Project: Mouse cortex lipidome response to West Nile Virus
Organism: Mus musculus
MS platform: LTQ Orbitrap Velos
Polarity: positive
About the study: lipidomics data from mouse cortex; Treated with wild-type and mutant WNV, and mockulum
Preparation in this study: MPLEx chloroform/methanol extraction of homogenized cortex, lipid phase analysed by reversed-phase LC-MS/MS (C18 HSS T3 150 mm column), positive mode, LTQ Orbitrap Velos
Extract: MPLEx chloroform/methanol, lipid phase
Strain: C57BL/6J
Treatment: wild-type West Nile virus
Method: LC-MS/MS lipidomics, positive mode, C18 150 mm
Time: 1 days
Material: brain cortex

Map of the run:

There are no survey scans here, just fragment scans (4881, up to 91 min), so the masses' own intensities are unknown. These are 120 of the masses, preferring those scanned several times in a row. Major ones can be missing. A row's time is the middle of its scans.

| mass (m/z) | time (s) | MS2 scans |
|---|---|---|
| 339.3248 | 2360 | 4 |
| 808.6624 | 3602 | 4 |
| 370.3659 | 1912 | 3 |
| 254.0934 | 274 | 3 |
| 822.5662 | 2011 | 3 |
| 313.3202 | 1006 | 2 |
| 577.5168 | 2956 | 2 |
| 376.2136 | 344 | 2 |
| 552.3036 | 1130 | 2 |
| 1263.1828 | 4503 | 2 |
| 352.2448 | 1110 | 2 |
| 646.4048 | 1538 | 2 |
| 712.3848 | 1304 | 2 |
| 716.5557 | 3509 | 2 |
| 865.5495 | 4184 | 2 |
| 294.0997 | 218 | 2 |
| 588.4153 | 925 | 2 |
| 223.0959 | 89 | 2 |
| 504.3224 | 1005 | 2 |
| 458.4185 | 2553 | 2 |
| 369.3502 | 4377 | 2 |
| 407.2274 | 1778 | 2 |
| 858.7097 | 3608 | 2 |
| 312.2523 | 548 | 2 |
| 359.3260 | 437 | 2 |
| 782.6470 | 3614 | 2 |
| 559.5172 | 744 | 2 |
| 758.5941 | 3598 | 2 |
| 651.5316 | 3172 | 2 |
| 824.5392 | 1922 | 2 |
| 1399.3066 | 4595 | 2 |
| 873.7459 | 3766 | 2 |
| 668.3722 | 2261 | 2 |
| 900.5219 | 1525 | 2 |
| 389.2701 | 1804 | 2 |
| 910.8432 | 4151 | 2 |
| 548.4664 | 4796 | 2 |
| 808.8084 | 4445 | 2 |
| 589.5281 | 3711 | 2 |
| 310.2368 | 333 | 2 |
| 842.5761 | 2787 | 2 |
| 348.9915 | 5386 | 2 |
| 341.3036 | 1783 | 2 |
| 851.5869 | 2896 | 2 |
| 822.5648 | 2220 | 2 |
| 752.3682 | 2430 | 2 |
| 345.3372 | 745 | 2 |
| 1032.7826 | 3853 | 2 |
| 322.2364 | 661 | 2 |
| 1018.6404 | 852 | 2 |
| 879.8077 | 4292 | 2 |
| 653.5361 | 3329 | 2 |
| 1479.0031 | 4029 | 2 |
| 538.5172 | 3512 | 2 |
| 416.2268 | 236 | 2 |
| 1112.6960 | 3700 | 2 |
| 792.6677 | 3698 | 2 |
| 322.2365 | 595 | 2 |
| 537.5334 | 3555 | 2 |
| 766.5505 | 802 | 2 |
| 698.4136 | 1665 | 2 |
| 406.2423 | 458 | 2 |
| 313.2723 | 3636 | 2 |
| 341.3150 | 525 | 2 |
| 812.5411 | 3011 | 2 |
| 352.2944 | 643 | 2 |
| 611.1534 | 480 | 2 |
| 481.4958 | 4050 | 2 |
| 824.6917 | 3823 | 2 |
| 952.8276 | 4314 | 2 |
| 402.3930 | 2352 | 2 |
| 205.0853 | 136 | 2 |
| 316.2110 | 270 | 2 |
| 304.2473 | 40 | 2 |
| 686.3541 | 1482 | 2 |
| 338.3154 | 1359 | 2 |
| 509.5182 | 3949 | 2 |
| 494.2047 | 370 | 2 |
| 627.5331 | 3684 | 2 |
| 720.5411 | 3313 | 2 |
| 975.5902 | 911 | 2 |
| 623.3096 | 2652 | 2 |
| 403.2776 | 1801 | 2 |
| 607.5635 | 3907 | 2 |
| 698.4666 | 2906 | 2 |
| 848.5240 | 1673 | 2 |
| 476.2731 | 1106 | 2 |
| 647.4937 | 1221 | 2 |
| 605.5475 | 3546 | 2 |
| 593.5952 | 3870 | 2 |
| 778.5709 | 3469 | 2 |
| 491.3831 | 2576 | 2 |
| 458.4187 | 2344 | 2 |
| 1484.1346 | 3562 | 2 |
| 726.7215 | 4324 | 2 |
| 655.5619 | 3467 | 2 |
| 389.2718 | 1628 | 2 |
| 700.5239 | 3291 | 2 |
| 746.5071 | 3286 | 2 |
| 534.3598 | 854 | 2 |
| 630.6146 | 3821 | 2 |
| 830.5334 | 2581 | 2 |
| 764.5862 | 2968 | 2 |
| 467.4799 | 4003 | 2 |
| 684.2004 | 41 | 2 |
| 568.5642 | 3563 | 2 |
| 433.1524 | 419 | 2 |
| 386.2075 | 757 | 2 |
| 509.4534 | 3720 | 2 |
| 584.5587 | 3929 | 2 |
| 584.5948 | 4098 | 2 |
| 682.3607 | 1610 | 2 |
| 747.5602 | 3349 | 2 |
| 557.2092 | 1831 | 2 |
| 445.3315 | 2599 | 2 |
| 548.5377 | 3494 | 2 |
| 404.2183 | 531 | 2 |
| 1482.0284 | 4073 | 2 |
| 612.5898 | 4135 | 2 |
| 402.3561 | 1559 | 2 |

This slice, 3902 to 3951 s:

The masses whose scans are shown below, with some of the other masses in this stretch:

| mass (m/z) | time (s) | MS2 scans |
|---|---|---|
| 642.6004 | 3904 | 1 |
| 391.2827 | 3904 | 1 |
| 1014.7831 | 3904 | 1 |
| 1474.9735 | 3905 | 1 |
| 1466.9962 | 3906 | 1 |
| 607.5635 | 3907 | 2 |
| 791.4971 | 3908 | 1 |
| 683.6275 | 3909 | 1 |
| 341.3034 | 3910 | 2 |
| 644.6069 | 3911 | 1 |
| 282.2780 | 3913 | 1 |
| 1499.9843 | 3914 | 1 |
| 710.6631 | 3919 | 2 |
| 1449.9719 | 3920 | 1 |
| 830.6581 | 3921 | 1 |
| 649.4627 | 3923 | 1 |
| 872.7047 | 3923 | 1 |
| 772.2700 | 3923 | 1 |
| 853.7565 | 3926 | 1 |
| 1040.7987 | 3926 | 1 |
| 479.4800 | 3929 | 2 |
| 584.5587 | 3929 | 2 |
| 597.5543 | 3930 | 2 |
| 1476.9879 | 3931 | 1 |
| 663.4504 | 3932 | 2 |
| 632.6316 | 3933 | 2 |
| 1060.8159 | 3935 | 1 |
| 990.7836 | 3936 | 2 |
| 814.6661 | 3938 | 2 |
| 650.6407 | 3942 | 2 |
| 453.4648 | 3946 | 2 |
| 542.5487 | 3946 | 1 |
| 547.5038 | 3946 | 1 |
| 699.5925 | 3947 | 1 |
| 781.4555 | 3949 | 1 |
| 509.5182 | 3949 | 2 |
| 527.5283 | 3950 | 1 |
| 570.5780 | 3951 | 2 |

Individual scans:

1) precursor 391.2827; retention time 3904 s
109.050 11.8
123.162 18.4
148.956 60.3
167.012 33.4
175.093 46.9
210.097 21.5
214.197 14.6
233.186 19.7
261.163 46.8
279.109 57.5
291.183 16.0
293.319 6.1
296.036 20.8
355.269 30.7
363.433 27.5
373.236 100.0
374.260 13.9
Ion formula probably C24H39O4+. A better scan would help confirm this. Much of the strong signal is not assigned to this ion.

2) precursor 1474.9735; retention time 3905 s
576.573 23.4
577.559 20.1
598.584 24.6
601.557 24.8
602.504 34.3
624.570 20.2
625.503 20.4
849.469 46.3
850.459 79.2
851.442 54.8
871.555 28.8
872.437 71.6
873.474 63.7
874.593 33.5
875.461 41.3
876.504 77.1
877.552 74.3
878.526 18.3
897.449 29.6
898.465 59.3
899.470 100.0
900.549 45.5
Ion formula probably C81H144NaO17P2+. What was isolated is the M+1 isotope of that ion.

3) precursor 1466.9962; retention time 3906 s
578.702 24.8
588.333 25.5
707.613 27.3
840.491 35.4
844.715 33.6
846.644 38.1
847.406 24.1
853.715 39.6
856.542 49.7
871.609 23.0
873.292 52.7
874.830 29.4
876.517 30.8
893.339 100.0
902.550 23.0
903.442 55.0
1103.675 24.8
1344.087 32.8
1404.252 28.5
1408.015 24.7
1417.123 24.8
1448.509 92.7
Ion formula probably C81H144NO17P2+. What was isolated is the M+2 isotope of that ion.

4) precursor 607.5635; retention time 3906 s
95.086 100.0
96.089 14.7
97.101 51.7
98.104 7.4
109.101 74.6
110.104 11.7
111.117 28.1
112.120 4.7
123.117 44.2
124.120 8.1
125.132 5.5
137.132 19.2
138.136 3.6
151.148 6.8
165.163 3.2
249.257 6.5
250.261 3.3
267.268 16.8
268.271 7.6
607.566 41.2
Ion formula C39H75O4+; adduct and structure open. (p = 1.00).
Peaks:
- 607.566 = precursor
- 267.268 = C18H35O+
- 249.257 = C18H33+
- 151.148 = C11H19+
- 137.132 = C10H17+
- 125.132 = C9H17+
- 123.117 = C9H15+
- 111.117 = C8H15+
- 109.101 = C8H13+
- 97.101 = C7H13+
- 95.086 = C7H11+

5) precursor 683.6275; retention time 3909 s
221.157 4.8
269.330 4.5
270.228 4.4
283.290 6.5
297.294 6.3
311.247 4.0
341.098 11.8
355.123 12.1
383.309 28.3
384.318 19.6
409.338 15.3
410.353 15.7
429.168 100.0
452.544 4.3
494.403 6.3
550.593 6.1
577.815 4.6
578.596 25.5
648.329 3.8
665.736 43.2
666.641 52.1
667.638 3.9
Ion formula probably C41H83N2O5+. Another ion of the same compound would help confirm this. Much of the strong signal is not assigned to this ion.

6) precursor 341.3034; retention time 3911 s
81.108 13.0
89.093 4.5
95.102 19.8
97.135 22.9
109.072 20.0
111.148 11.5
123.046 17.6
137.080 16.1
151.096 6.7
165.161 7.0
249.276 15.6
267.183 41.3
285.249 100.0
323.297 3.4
Ion formula probably C21H41O3+. A better scan would help confirm this. Much of the strong signal is not assigned to this ion.

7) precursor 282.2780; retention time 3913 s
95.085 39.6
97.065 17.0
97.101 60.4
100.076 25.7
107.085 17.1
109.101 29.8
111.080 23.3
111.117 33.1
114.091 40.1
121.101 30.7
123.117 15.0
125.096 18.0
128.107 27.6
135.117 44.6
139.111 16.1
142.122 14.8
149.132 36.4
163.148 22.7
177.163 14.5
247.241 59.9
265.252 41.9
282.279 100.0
A weak lead: FA 18:1 amide, C18H35NO, [M+H]+. (p = 0.53).
Peaks:
- 282.279 = precursor
- 265.252 = C18H33O+ (NH3 lost)
- 247.241 = C18H31+ (H2O + NH3 lost)
- 149.132 = C11H17+
- 142.122 = C8H16NO+
- 139.111 = C9H15O+
- 135.117 = C10H15+
- 128.107 = C7H14NO+
- 125.096 = C8H13O+
- 123.117 = C9H15+
- 121.101 = C9H13+
- 114.091 = C6H12NO+
- 111.117 = C8H15+
- 111.080 = C7H11O+
- 109.101 = C8H13+
- 107.085 = C8H11+
- 100.076 = C5H10NO+
- 97.101 = C7H13+
- 97.065 = C6H9O+
- 95.085 = C7H11+

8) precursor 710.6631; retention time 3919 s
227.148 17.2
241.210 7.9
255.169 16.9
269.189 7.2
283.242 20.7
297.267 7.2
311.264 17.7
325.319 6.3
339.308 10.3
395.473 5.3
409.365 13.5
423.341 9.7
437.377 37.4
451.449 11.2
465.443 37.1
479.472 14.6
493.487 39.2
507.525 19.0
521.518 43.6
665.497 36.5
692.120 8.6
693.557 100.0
Ion formula probably C44H88NO5+. Much of the strong signal is not assigned to this ion.

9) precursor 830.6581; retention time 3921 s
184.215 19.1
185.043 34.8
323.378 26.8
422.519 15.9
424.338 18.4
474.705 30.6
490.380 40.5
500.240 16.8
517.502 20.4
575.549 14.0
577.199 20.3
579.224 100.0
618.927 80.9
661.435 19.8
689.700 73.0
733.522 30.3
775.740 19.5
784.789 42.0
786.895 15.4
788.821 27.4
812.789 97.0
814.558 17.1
Ion formula C47H93NO8P+; adduct and structure open. A better scan would help confirm this.

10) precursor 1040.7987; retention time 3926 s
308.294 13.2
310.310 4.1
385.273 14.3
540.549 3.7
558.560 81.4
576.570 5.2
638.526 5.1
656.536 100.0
Ion formula probably C63H111NO8P+. (p = 0.53).
Peaks:
- 656.536 = C38H75NO5P+
- 638.526 = C38H73NO4P+
- 576.570 = C38H74NO2+
- 385.273 = C25H37O3+
- 310.310 = C20H40NO+
- 308.294 = C20H38NO+

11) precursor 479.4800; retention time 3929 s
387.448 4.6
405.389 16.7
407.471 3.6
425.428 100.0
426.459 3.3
Ion formula C32H63O2+; adduct and structure open. A better scan would help confirm this. Much of the strong signal is not assigned to this ion.

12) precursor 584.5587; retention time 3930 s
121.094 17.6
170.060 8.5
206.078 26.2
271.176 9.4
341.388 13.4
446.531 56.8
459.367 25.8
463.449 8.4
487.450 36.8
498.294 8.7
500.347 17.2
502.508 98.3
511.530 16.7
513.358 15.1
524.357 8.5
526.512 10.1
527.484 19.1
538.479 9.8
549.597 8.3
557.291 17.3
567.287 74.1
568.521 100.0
Ion formula probably C36H74NO4+.

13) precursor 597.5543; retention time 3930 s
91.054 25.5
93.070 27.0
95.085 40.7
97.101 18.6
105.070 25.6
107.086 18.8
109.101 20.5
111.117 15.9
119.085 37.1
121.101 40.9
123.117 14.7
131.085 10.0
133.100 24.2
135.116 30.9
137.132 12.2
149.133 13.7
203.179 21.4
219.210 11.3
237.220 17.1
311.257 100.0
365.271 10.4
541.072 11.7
Candidate ion formulas, none certain: C36H73N2O4+ 0.75. Assuming C36H73N2O4+: assigned product ions: 311.257 C19H35O3+, 237.220 C16H29O+, 219.210 C16H27+, 203.179 C15H23+, 149.133 C11H17+, 137.132 C10H17+, 135.116 C10H15+, 133.100 C10H13+, 131.085 C10H11+, 123.117 C9H15+, 121.101 C9H13+, 119.085 C9H11+, 111.117 C8H15+, 109.101 C8H13+, 107.086 C8H11+, 105.070 C8H9+, 97.101 C7H13+, 95.085 C7H11+, 93.070 C7H9+, 91.054 C7H7+. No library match.

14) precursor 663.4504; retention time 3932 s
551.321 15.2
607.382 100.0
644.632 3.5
Ion formula probably C42H64O4P+. Much of the strong signal is not assigned to this ion.

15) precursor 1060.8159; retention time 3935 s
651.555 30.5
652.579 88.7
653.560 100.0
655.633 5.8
Ion formula probably C63H113NO9P+. What was isolated is the M+2 isotope of that ion. (p = 0.62)

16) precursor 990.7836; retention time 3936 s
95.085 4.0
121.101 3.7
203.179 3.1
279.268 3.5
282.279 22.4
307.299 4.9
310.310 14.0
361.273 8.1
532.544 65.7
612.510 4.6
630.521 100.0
Ion formula probably C59H109NO8P+. (p = 0.70).
Peaks:
- 630.521 = C36H73NO5P+
- 612.510 = C36H71NO4P+
- 361.273 = C23H37O3+
- 310.310 = C20H40NO+
- 307.299 = C21H39O+
- 282.279 = C18H36NO+

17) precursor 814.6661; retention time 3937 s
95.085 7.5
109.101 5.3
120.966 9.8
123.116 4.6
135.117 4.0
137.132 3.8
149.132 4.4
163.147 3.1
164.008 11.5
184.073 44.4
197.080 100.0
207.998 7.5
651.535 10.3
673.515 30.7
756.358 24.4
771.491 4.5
Fragments with one fitting formula: 109.101 C8H13+, 95.085 C7H11+. No formula scored well. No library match.

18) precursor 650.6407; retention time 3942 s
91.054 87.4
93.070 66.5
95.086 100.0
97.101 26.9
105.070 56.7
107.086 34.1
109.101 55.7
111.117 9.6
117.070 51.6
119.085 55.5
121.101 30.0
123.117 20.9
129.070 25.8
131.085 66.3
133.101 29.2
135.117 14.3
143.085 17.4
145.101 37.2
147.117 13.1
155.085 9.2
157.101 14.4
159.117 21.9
Ion formula probably C42H84NO3+. Another ion of the same compound would help confirm this. (p = 0.59).
Peaks:
- 159.117 = C12H15+
- 157.101 = C12H13+
- 147.117 = C11H15+
- 145.101 = C11H13+
- 143.085 = C11H11+
- 135.117 = C10H15+
- 133.101 = C10H13+
- 131.085 = C10H11+
- 129.070 = C10H9+
- 123.117 = C9H15+
- 121.101 = C9H13+
- 119.085 = C9H11+
- 117.070 = C9H9+
- 111.117 = C8H15+
- 109.101 = C8H13+
- 107.086 = C8H11+
- 105.070 = C8H9+
- 97.101 = C7H13+
- 95.086 = C7H11+
- 93.070 = C7H9+
- 91.054 = C7H7+

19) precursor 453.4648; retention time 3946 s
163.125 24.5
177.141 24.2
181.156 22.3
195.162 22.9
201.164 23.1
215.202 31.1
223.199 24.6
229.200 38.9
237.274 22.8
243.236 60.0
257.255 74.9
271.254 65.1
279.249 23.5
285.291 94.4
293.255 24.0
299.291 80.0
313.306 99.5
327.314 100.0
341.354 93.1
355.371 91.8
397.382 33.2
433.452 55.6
Ion formula probably C30H61O2+. Much of the strong signal is not assigned to this ion.

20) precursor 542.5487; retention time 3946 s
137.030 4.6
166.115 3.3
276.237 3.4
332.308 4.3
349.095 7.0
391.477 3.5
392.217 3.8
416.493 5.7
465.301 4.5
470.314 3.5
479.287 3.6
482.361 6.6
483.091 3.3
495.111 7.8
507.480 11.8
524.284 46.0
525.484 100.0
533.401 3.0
Ion formula probably C34H72NO3+. A better scan would help confirm this. Much of the strong signal is not assigned to this ion.

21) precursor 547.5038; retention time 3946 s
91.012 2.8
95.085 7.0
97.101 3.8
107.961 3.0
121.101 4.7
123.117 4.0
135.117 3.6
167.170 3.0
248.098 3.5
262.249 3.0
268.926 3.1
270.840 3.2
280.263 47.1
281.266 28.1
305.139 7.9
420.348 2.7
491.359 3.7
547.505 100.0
Ion formula probably C34H68NaO3+. Another ion of the same compound would help confirm this.

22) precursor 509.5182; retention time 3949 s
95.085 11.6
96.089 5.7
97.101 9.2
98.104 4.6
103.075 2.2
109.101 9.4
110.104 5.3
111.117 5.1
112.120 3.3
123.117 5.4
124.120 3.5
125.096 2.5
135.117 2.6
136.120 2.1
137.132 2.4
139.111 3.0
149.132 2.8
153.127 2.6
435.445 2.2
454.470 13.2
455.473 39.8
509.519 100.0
Fragments with one fitting formula: 149.132 C11H17+, 139.111 C9H15O+, 137.132 C10H17+, 135.117 C10H15+, 125.096 C8H13O+, 123.117 C9H15+, 111.117 C8H15+, 109.101 C8H13+, 103.075 C5H11O2+, 97.101 C7H13+, 95.085 C7H11+. No formula scored well. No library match.

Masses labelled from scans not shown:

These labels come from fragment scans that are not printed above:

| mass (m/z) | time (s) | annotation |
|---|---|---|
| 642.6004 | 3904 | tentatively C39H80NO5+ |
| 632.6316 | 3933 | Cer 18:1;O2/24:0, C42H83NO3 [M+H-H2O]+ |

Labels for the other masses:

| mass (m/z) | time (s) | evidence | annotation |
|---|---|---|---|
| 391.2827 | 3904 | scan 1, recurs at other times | tentatively C24H39O4+ (the spectrum may be mixed) (perhaps background, or a peak's tail) |
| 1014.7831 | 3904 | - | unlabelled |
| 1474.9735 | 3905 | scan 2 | perhaps an isotope peak of C81H144NaO17P2+ |
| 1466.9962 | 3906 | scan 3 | perhaps an isotope peak of C81H144NO17P2+ |
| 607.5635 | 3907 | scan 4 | C39H75O4+ |
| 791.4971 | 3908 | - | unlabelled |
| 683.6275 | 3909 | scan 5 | tentatively C41H83N2O5+ (the spectrum may be mixed) |
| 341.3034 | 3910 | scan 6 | tentatively C21H41O3+ (the spectrum may be mixed) |
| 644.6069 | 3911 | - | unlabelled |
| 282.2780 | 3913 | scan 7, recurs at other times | tentatively FA 18:1 amide, C18H35NO [M+H]+, usually a lab contaminant (perhaps background, or a peak's tail) |
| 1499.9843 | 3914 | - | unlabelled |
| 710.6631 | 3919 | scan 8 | tentatively C44H88NO5+ (the spectrum may be mixed) |
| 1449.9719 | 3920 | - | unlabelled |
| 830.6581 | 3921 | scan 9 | probably C47H93NO8P+ |
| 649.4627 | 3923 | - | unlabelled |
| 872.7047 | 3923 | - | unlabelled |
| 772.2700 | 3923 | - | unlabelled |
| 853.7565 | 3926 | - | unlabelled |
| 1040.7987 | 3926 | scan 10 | tentatively C63H111NO8P+ |
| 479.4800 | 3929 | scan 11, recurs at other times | probably C32H63O2+ (the spectrum may be mixed) (perhaps background, or a peak's tail) |
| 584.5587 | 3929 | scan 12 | tentatively C36H74NO4+ |
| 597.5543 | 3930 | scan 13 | unlabelled |
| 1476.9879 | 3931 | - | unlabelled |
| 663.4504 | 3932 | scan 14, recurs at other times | tentatively C42H64O4P+ (the spectrum may be mixed) (perhaps background, or a peak's tail) |
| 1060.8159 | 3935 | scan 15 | perhaps an isotope peak of C63H113NO9P+ |
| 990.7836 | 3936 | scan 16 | tentatively C59H109NO8P+ |
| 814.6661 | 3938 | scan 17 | unlabelled |
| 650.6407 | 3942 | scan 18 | tentatively C42H84NO3+ |
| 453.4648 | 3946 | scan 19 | tentatively C30H61O2+ (the spectrum may be mixed) |
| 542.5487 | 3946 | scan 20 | tentatively C34H72NO3+ (the spectrum may be mixed) |
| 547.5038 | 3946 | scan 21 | tentatively C34H68NaO3+ |
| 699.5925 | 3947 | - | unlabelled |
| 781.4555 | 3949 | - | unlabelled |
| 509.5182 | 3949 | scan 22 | unlabelled |
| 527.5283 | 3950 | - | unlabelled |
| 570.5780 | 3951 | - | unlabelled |